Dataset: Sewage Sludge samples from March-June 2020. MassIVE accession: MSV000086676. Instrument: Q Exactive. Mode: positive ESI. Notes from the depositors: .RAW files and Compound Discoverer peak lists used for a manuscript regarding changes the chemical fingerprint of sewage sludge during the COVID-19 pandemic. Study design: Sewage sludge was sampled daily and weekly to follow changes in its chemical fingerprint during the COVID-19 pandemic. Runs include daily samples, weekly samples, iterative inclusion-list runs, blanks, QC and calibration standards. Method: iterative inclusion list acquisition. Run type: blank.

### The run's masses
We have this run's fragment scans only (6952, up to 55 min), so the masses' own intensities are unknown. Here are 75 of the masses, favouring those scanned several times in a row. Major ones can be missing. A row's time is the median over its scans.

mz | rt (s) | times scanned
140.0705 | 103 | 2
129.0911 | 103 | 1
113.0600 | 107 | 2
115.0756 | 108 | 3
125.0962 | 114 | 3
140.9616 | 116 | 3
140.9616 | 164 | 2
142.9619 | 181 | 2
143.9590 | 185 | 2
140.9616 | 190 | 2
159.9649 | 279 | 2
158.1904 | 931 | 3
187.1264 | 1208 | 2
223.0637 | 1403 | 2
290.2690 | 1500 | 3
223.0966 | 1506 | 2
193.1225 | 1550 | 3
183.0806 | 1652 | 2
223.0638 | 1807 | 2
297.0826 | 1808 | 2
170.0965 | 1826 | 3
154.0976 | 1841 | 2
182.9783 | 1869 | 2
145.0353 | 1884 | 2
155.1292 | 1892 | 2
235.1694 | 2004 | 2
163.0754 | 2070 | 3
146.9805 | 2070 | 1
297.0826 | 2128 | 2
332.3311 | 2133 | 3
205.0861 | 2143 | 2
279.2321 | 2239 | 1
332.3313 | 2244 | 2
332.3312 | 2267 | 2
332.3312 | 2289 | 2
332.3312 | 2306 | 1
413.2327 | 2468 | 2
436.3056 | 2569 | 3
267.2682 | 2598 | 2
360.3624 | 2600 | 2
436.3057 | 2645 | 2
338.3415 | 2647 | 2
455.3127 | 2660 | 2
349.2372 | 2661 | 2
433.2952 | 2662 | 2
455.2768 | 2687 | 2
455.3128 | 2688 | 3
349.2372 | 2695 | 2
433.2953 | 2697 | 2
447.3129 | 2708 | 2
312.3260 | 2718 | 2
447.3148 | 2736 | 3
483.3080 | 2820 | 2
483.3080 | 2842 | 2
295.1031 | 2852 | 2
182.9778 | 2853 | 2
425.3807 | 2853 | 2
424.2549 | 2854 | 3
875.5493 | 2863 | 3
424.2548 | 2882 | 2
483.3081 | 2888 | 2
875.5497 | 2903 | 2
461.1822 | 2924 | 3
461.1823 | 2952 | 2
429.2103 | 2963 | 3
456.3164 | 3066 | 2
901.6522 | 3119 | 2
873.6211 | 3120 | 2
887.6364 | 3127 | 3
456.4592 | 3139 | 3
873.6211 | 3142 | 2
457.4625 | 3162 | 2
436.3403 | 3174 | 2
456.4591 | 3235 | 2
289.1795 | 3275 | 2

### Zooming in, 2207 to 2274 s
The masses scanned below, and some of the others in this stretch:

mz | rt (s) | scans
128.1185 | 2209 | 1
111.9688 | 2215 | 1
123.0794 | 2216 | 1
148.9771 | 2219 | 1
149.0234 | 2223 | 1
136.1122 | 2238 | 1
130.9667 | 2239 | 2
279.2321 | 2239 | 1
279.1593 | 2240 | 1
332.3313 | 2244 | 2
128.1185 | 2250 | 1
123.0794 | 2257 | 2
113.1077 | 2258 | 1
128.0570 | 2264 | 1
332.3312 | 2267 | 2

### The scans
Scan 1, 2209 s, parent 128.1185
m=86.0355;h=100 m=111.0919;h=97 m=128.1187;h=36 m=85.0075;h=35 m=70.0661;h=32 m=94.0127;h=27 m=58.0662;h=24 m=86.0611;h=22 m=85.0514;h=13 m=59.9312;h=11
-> Mass differences fit NH3 to 111.0919. Best ion formula, uncertain: C6H14N3+. This spectrum alone may not be enough to confirm it.

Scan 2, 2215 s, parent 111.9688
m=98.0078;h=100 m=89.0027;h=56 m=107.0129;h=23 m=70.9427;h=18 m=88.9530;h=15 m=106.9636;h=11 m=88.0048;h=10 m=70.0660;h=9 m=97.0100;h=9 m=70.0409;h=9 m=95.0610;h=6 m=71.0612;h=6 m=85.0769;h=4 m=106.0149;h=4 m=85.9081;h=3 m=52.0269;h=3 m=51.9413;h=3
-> Unassigned.

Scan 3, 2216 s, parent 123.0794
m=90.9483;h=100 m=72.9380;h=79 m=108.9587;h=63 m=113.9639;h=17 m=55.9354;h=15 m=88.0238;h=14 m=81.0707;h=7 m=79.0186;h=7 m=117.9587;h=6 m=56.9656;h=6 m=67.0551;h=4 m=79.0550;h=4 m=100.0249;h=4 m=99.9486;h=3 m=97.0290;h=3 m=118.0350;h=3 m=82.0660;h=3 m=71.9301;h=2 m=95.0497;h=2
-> Best ion formula, uncertain: C8H11O+. Some main peaks are unassigned, so the spectrum may be mixed.

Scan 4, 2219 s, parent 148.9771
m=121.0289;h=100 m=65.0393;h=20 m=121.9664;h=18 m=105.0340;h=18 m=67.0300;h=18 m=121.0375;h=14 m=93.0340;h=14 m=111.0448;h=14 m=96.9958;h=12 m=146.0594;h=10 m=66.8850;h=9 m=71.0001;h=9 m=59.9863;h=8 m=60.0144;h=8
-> Mass differences fit HCN to 121.9664.

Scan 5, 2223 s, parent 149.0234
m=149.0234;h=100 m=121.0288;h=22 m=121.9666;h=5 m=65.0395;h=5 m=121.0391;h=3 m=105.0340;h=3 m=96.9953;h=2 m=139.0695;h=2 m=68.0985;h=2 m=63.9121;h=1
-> The ion is C8H5O3+.

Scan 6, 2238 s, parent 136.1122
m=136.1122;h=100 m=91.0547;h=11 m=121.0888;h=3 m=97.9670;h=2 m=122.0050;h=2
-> The ion is C9H14N+.

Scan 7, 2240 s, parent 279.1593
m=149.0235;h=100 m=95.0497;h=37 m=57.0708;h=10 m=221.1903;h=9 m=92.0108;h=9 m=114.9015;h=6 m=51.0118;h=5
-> [M+H]+ of C16H22O4; a weak lead is Dibutyl phthalate, CCCCOC(=O)c1ccccc1C(=O)OCCCC or something close to it.

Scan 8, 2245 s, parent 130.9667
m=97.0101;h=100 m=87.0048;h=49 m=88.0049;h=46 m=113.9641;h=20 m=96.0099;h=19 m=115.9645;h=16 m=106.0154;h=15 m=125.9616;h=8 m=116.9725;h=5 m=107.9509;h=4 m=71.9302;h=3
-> Likely iron adduct ion: FeC2H5NO2+.

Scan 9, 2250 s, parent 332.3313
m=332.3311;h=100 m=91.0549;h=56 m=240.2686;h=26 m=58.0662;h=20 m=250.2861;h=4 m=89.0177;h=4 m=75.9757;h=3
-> Benzyl-dimethyl-tetradecylammonium, CCCCCCCCCCCCCC[N+](C)(C)Cc1ccccc1 or a close isomer (C23H42N, [M]+).

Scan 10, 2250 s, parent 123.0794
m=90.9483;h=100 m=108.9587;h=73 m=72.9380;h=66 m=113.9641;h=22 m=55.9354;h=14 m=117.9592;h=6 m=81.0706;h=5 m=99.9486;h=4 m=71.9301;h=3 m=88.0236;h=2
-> Best ion formula, uncertain: C8H11O+. Some main peaks are unassigned, so the spectrum may be mixed.

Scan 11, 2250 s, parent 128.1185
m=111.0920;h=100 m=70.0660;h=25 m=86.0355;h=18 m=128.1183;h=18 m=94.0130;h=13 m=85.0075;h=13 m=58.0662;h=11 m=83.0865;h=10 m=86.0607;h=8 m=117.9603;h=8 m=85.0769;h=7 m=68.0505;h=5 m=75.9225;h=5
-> The ion is C6H14N3+.
Chance of each structure for C6H13N3 [M+H]+:
  3-(3-aminopropylamino)propanenitrile, N#CCCNCCCN, p=12%
  (2-methyl-1,4,5,6-tetrahydropyrimidin-6-yl)methanamine, CC1=NCCC(CN)N1, p=4%
  not listed, p=84%

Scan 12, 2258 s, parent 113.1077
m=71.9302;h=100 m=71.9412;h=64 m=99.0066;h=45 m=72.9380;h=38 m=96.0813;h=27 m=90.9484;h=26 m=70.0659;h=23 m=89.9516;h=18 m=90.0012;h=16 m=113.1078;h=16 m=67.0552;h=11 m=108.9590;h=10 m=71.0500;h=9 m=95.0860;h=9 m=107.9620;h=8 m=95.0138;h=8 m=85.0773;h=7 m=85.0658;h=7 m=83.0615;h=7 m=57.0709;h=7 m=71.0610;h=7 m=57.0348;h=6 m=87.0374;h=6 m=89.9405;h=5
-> Mass differences fit NH3 to 96.0813. Best ion formula, uncertain: C6H13N2+. This spectrum alone may not be enough to confirm it. Some main peaks are unassigned, so the spectrum may be mixed.

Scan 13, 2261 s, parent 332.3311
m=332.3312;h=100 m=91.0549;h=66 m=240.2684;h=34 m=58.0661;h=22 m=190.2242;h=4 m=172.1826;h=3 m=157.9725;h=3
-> Benzyl-dimethyl-tetradecylammonium, CCCCCCCCCCCCCC[N+](C)(C)Cc1ccccc1 or a close isomer (C23H42N, [M]+). Likely class: Benzene and substituted derivatives.

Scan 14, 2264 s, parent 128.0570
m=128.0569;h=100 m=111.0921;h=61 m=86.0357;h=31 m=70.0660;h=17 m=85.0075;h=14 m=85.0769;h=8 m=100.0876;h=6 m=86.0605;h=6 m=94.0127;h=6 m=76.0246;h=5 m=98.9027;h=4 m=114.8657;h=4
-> Best ion formula, uncertain: C3H6N5O+.

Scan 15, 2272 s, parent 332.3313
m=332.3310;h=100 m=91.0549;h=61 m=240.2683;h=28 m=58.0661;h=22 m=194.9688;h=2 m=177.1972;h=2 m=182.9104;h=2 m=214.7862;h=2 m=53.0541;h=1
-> Benzyl-dimethyl-tetradecylammonium, CCCCCCCCCCCCCC[N+](C)(C)Cc1ccccc1 or a close isomer (C23H42N, [M]+). Likely class: Benzene and substituted derivatives.

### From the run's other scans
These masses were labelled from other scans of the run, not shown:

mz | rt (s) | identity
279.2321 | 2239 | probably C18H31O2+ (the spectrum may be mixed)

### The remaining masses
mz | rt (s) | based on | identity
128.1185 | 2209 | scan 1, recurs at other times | tentatively C6H14N3+ (perhaps background, or a peak's tail)
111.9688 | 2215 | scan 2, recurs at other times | no label (perhaps background, or a peak's tail)
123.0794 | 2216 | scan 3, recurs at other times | tentatively C8H11O+ (the spectrum may be mixed) (perhaps background, or a peak's tail)
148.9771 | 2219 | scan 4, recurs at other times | no label (perhaps background, or a peak's tail)
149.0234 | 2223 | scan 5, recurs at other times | C8H5O3+ (perhaps background, or a peak's tail)
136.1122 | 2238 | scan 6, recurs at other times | C9H14N+ (perhaps background, or a peak's tail)
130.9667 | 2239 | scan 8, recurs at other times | probably an iron adduct ion (perhaps background, or a peak's tail)
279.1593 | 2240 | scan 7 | tentatively Dibutyl phthalate or an isomer, C16H22O4 [M+H]+, usually a lab contaminant
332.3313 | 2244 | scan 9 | Benzyl-dimethyl-tetradecylammonium or an isomer, C23H42N [M]+, usually a lab contaminant
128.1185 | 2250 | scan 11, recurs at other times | C6H14N3+ (perhaps background, or a peak's tail)
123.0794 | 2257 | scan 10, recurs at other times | tentatively C8H11O+ (the spectrum may be mixed) (perhaps background, or a peak's tail)
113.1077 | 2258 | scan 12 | tentatively C6H13N2+ (the spectrum may be mixed)
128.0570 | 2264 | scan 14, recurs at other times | tentatively C3H6N5O+ (perhaps background, or a peak's tail)
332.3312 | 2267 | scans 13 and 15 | Benzyl-dimethyl-tetradecylammonium or an isomer, C23H42N [M]+, usually a lab contaminant